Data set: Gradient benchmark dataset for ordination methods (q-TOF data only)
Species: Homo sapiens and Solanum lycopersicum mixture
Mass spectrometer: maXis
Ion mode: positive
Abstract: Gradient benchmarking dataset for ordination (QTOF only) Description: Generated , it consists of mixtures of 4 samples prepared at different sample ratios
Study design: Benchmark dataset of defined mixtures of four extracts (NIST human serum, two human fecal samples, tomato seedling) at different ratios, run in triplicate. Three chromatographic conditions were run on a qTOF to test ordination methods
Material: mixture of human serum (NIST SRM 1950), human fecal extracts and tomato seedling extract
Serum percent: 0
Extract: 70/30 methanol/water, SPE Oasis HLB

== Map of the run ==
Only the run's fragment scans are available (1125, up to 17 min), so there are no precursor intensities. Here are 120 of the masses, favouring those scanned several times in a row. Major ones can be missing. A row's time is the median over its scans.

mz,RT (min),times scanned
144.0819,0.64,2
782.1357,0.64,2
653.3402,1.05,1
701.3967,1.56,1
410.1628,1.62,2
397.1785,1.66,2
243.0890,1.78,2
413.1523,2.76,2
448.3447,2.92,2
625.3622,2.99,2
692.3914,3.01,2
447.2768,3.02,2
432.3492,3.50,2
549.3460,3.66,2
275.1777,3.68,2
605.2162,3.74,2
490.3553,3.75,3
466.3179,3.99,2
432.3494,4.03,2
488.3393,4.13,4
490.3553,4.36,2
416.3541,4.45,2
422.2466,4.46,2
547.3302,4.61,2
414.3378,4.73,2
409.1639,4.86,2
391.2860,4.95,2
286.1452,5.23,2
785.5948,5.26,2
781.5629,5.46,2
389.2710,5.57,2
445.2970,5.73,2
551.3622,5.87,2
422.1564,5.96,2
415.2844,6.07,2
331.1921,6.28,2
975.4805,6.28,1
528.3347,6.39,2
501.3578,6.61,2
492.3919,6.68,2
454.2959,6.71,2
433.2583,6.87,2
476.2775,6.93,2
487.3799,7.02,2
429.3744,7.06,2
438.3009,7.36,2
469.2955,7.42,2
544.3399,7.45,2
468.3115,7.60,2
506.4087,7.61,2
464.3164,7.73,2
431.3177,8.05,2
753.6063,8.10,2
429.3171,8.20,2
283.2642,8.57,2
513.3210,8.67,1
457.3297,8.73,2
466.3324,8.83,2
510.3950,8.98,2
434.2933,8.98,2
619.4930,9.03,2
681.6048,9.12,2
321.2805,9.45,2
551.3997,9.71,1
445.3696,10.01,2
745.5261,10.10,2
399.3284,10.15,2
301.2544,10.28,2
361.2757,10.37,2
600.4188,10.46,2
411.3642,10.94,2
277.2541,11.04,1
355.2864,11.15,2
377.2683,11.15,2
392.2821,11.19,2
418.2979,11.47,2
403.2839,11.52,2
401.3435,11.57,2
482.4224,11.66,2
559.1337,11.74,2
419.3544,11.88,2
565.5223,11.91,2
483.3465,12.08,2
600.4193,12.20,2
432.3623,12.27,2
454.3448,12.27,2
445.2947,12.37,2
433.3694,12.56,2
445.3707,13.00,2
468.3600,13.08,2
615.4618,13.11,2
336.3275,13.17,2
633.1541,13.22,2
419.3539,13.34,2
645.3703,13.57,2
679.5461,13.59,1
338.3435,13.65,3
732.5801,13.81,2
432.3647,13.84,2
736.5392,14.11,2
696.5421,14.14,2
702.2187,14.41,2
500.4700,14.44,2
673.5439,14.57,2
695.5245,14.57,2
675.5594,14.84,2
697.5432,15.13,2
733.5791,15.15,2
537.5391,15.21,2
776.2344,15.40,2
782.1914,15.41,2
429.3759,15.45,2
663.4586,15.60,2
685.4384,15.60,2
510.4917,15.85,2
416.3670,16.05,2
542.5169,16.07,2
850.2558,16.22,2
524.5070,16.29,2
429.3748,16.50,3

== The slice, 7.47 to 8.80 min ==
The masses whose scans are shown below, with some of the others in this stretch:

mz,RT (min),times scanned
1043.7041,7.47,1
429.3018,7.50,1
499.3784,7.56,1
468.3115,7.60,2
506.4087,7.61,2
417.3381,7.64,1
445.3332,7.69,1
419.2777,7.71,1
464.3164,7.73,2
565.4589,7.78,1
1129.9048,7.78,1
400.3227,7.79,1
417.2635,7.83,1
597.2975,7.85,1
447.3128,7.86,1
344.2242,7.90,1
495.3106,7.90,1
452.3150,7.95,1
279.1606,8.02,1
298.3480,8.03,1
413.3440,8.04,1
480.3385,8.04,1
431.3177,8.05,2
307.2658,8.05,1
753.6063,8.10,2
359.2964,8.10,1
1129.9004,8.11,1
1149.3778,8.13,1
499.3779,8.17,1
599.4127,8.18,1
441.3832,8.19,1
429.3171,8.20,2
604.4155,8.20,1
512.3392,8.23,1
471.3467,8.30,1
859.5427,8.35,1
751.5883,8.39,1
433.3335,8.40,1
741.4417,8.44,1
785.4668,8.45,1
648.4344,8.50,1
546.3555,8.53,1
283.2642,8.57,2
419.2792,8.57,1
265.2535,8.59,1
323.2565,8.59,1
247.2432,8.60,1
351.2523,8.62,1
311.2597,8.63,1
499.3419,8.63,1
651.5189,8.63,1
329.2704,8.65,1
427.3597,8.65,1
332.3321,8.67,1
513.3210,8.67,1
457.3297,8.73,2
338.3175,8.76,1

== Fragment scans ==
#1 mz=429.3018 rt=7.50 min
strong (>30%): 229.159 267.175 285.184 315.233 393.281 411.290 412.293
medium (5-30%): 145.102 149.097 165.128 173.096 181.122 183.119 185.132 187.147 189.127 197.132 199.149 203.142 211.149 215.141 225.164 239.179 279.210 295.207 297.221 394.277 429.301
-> Ion formula C27H41O4+; adduct and structure open. Confidence 1.00.
Peak assignments:
145.102 C11H13+
165.128 C11H17O+
173.096 C12H13O+
181.122 C11H17O2+
185.132 C14H17+
189.127 C13H17O+
197.132 C15H17+
199.149 C15H19+
203.142 C14H19O+
211.149 C16H19+
225.164 C17H21+
229.159 C16H21O+
239.179 C18H23+
267.175 C19H23O+
279.210 C21H27+
285.184 C19H25O2+
295.207 C21H27O+
297.221 C21H29O+
315.233 C21H31O2+
393.281 C27H37O2+ loss of 2 H2O
411.290 C27H39O3+ loss of H2O
429.301 precursor

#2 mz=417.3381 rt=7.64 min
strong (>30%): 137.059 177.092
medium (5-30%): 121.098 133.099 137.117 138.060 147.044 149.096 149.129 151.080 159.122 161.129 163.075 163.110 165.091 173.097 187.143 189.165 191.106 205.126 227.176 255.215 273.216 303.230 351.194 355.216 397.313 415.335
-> Ion formula C27H45O3+; adduct and structure open. Confidence 0.97.
Peak assignments:
137.059 C8H9O2+
147.044 C9H7O2+
149.096 C10H13O+
163.075 C10H11O2+
165.091 C10H13O2+
173.097 C12H13O+
177.092 C11H13O2+
189.165 C14H21+
191.106 C12H15O2+

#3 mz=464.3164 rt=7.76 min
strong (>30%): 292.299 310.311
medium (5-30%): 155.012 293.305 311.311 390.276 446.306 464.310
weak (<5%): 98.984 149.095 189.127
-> Ion C23H47NO6P+, likely [M+H]+ of C23H46NO6P; structure open. Confidence 0.98.
Candidates for C23H46NO6P [M+H]+, with the chance of each:
CCCCCC=CCC=CCCCCCCCCNCCOP(=O)(O)OCC(O)CO (in silico) (14%)
other (86%)
Peak assignments:
292.299 C20H38N+
310.311 C20H40NO+
390.276 C20H41NO4P+ loss of C3H6O2
446.306 C23H45NO5P+ loss of H2O
464.310 precursor

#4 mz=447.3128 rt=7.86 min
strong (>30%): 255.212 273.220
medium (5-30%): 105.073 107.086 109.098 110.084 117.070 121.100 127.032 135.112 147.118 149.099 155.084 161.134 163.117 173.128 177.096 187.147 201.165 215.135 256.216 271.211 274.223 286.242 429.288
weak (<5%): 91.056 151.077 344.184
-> Ion formula C27H43O5+; adduct and structure open.

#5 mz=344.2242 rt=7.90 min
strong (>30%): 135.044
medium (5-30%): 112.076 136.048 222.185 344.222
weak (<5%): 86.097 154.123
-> Putatively Piperolein B (C21H29NO3, [M+H]+): O=C(CCCCCCC=Cc1ccc2c(c1)OCO2)N1CCCCC1.
Peak assignments:
86.097 C5H12N+ from *N1CCCCC1
112.076 C6H10NO+ from *C(=O)N1CCCCC1
135.044 C8H7O2+
154.123 C9H16NO+ from *CCCC(=O)N1CCCCC1
222.185 C14H24NO+ from *C=CCCCCCCC(=O)N1CCCCC1
344.222 precursor

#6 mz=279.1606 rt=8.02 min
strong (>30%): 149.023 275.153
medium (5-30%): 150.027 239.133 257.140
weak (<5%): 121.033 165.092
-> Ion C16H23O4+, likely [M+H]+ of C16H22O4; structure open. Confidence 0.92. Likely class: Benzene and substituted derivatives.
Candidates for C16H22O4 [M+H]+, with the chance of each:
Dibutyl phthalate, CCCCOC(=O)c1ccccc1C(=O)OCCCC (11%)
Octyl hydrogen phthalate, CCCCCCCCOC(=O)c1ccccc1C(=O)O (11%)
Diisobutyl phthalate, CC(C)COC(=O)c1ccccc1C(=O)OCC(C)C (4%)
other (74%)
Peak assignments:
149.023 C8H5O3+

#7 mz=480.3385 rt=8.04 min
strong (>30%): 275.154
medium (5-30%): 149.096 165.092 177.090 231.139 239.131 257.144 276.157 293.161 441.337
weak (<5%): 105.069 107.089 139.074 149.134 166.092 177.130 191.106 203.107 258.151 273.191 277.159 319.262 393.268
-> By mass alone: 165.092 C10H13O2+, 149.096 C10H13O+. No confident formula. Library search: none.

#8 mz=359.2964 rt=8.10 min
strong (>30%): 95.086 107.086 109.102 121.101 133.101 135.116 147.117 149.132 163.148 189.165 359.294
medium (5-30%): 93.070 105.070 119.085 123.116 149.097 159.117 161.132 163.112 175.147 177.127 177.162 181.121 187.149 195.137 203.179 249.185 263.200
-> Ion formula C24H39O2+; adduct and structure open. Possibly formed in the source. Confidence 1.00.
Peak assignments:
93.070 C7H9+
95.086 C7H11+
105.070 C8H9+
107.086 C8H11+
109.102 C8H13+
119.085 C9H11+
121.101 C9H13+
123.116 C9H15+
133.101 C10H13+
135.116 C10H15+
147.117 C11H15+
149.097 C10H13O+
149.132 C11H17+
159.117 C12H15+
161.132 C12H17+
163.112 C11H15O+
163.148 C12H19+
175.147 C13H19+
177.127 C12H17O+
181.121 C11H17O2+
187.149 C14H19+
189.165 C14H21+
195.137 C12H19O2+
203.179 C15H23+
249.185 C16H25O2+
263.200 C17H27O2+ loss of C7H12
359.294 precursor

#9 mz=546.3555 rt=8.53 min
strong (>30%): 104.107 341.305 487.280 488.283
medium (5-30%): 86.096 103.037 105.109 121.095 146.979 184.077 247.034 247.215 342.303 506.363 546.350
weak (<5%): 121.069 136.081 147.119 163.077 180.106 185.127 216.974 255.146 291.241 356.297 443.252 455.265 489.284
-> A weak lead: LPC 18:0, C26H54NO7P, [M+Na]+. Confidence 0.52.
Peak assignments:
86.096 C5H12N+
104.107 C5H14NO+
184.077 C12H10NO+
247.034 C7H13NaO6P+
341.305 C21H41O3+
356.297 C24H38NO+
443.252 C21H41NaO6P+
487.280 C23H45NaO7P+ loss of C3H9N
506.363 C26H53NO6P+ loss of HNaO
546.350 precursor

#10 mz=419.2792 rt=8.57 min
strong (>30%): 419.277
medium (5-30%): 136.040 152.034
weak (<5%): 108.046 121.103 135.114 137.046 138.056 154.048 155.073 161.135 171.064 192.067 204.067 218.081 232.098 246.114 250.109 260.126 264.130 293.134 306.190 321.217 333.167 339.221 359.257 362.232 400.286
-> Precursor loses C2H4O2 to 359.257. No confident formula. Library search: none.

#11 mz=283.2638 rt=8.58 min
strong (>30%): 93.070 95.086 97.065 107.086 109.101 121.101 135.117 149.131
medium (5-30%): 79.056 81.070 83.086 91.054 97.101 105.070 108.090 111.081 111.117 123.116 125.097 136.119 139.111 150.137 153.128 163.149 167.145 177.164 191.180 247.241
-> Ion C18H35O2+, likely [M+H]+ of C18H34O2; structure open. Confidence 0.87.
Peak assignments:
81.070 C6H9+
83.086 C6H11+
91.054 C7H7+
93.070 C7H9+
95.086 C7H11+
97.065 C6H9O+
97.101 C7H13+
105.070 C8H9+
107.086 C8H11+
109.101 C8H13+
111.081 C7H11O+
111.117 C8H15+
121.101 C9H13+
123.116 C9H15+
125.097 C8H13O+
135.117 C10H15+
139.111 C9H15O+
153.128 C10H17O+
247.241 C18H31+ loss of 2 H2O

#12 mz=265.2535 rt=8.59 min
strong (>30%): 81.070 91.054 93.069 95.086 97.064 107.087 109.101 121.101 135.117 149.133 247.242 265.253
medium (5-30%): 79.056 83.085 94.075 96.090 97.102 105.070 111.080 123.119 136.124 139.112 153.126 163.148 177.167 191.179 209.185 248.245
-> Comes out with scan 11, and the two masses fit one molecule, C18H34O2, as [M+H]+ there and [M+H-H2O]+ here. So this ion is probably C18H33O+.
Peak assignments:
81.070 C6H9+
83.085 C6H11+
91.054 C7H7+
93.069 C7H9+
95.086 C7H11+
97.102 C7H13+
105.070 C8H9+
109.101 C8H13+
111.080 C7H11O+
121.101 C9H13+
135.117 C10H15+
139.112 C9H15O+
149.133 C11H17+
163.148 C12H19+
191.179 C14H23+ loss of C4H10O
247.242 C18H31+ loss of H2O
265.253 precursor

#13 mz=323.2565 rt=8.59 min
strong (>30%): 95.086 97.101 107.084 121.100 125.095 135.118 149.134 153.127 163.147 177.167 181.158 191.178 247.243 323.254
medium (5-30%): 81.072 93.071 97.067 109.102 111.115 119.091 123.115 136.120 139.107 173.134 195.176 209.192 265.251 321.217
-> Ion formula probably C18H36NaO3+. Confidence 0.75.
Candidates for C18H36O3 [M+Na]+, with the chance of each:
18-hydroxyoctadecanoic acid, O=C(O)CCCCCCCCCCCCCCCCCO (24%)
10(S)-Hydroxyoctadecanoic acid, CCCCCCCCC(O)CCCCCCCCC(=O)O (11%)
9-hydroxy-octadecanoate, CCCCCCCCCC(O)CCCCCCCC(=O)O (4%)
11-Hydroxystearic acid, CCCCCCCC(O)CCCCCCCCCC(=O)O (4%)
other (57%)
Peak assignments:
95.086 C7H11+
97.101 C7H13+
109.102 C8H13+
125.095 C6H14NaO+
135.118 C10H15+
153.127 C10H17O+
163.147 C12H19+
181.158 C12H21O+
247.243 C18H31+
265.251 C16H34NaO+ loss of C2H2O2
323.254 precursor

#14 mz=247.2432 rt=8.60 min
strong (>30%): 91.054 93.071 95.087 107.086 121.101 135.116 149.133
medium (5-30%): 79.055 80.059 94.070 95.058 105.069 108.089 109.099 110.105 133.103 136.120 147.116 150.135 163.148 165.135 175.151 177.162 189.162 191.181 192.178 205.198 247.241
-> Comes out with scan 11, and the two masses fit one molecule, C18H34O2, as [M+H]+ there and [M+H-2H2O]+ here. The ion is then C18H31+.
Peak assignments:
79.055 C6H7+
91.054 C7H7+
105.069 C8H9+
107.086 C8H11+
121.101 C9H13+
147.116 C11H15+
149.133 C11H17+ loss of C7H14
163.148 C12H19+ loss of C6H12
247.241 precursor

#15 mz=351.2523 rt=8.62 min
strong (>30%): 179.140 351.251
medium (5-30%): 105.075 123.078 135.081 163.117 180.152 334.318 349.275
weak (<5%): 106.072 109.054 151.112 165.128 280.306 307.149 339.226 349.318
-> [M+Na]+ of C19H36O4; a weak lead is 1,2-dihydroxyheptadec-16-en-4-yl acetate, C=CCCCCCCCCCCCC(CC(O)CO)OC(C)=O or something close to it. This ion alone may not settle the call. Confidence 0.65.
Peak assignments:
123.078 C6H12NaO+
135.081 C9H11O+
151.112 C10H15O+
165.128 C11H17O+
179.140 C10H20NaO+
351.251 precursor

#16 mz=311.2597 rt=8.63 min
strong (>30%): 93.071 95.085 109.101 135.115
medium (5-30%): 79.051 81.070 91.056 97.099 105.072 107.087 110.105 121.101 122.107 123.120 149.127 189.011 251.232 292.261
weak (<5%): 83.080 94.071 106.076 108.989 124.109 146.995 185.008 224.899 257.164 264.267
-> Ion formula C19H35O3+; adduct and structure open. This ion alone may not settle the call. Confidence 0.91.
Peak assignments:
81.070 C6H9+
95.085 C7H11+
107.087 C8H11+
109.101 C8H13+
121.101 C9H13+

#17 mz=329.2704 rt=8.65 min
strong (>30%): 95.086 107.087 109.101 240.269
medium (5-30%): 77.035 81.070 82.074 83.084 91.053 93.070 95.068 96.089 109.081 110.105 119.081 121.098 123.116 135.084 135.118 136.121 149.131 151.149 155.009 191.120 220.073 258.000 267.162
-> Appears at about the same time as scan 15, and the two masses fit one molecule, C19H36O4, as [M+Na]+ there and [M+H]+ here. The ion is then C19H37O4+.

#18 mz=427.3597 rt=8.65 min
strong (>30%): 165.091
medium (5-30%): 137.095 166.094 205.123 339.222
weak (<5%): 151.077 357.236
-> Ion C29H47O2+, likely [M+H]+ of C29H46O2; structure open. A better scan would help confirm this. Confidence 0.72.
Peak assignments:
165.091 C10H13O2+
205.123 C13H17O2+

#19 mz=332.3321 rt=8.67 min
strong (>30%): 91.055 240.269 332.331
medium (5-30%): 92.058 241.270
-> [M]+ of C23H42N; a weak lead is Benzyl-dimethyl-tetradecylammonium, CCCCCCCCCCCCCC[N+](C)(C)Cc1ccccc1 or something close to it. A better scan would help confirm this. Confidence 0.60.
Candidates for C23H42N [M]+, with the chance of each:
Benzyl-dimethyl-tetradecylammonium, CCCCCCCCCCCCCC[N+](C)(C)Cc1ccccc1 (26%)
other (74%)
Peak assignments:
91.055 C7H7+
240.269 C16H34N+ loss of C7H8
332.331 precursor

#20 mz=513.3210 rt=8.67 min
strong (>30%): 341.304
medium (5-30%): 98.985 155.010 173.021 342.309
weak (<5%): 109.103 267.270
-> Probably LPG 18:0, C24H49O9P, as [M+H]+. Confidence 0.73.
Peak assignments:
98.985 H4O4P+
155.010 C3H8O5P+
173.021 C3H10O6P+
267.270 C18H35O+
341.304 C21H41O3+

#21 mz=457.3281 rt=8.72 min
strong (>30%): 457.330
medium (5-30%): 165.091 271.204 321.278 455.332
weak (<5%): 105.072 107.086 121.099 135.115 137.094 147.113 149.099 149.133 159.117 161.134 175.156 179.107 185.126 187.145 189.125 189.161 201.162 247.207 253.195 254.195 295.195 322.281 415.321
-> By mass alone: 159.117 C12H15+, 149.133 C11H17+, 107.086 C8H11+. No confident formula. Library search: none.

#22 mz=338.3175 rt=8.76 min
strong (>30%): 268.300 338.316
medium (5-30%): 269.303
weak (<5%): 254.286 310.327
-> Ranked ion formulas (unconfirmed): C20H40N3O+, score 0.42. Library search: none.

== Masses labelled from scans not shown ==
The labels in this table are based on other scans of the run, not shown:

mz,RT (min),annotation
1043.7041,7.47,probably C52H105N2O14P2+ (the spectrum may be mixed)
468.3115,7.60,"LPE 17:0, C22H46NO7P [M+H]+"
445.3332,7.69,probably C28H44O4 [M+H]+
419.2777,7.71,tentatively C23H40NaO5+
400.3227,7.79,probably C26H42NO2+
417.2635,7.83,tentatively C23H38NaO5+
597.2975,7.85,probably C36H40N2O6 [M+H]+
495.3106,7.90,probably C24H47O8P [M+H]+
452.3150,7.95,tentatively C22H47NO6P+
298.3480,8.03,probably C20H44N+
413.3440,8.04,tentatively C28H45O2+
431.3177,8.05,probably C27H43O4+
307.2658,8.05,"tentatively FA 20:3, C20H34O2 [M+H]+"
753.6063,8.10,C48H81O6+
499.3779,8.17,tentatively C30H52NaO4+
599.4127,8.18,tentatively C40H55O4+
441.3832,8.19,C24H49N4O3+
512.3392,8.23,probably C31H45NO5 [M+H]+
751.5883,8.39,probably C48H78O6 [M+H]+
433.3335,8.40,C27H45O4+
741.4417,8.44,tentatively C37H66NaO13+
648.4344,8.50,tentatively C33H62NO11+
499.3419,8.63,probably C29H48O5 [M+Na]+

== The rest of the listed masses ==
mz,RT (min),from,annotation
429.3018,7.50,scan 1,C27H41O4+
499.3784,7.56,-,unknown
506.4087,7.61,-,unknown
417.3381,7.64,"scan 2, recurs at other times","C27H45O3+ (perhaps background, or a peak's tail)"
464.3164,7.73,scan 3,probably C23H46NO6P [M+H]+
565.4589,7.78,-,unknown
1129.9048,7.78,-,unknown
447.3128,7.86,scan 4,probably C27H43O5+
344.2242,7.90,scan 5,"putatively Piperolein B, C21H29NO3 [M+H]+"
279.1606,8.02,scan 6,probably C16H22O4 [M+H]+
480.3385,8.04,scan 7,unknown
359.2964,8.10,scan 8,C24H39O2+
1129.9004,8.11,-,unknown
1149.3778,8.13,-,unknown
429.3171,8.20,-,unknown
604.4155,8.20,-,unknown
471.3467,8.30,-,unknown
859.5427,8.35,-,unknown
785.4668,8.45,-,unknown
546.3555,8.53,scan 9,"tentatively LPC 18:0, C26H54NO7P [M+Na]+"
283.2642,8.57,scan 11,probably C18H34O2 [M+H]+
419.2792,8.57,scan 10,unknown
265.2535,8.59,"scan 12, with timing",probably [M+H-H2O]+ of the molecule that gives 283.2642 (C18H34O2)
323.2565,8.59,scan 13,tentatively C18H36NaO3+
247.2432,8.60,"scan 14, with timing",probably [M+H-2H2O]+ of the molecule that gives 283.2642 (C18H34O2)
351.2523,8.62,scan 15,"tentatively 1,2-dihydroxyheptadec-16-en-4-yl acetate or an isomer, C19H36O4 [M+Na]+"
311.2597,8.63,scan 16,probably C19H35O3+
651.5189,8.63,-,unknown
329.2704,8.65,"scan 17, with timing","probably [M+H]+ of the molecule that gives 351.2523 (tentatively 1,2-dihydroxyheptadec-16-en-4-yl acetate or an isomer)"
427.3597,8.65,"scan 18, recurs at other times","probably C29H46O2 [M+H]+ (perhaps background, or a peak's tail)"
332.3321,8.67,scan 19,"tentatively Benzyl-dimethyl-tetradecylammonium or an isomer, C23H42N [M]+, usually a lab contaminant"
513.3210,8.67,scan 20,"likely LPG 18:0, C24H49O9P [M+H]+"
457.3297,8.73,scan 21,unknown
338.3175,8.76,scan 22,unknown

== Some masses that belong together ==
- At 8.57 min, 3 masses probably come from one molecule, C18H34O2: 283.2642 [M+H]+, 265.2535 [M+H-H2O]+ and 247.2432 [M+H-2H2O]+.
- At 8.62 min, 2 masses probably come from one molecule, tentatively 1,2-dihydroxyheptadec-16-en-4-yl acetate or an isomer (C19H36O4): 351.2523 [M+Na]+ and 329.2704 [M+H]+.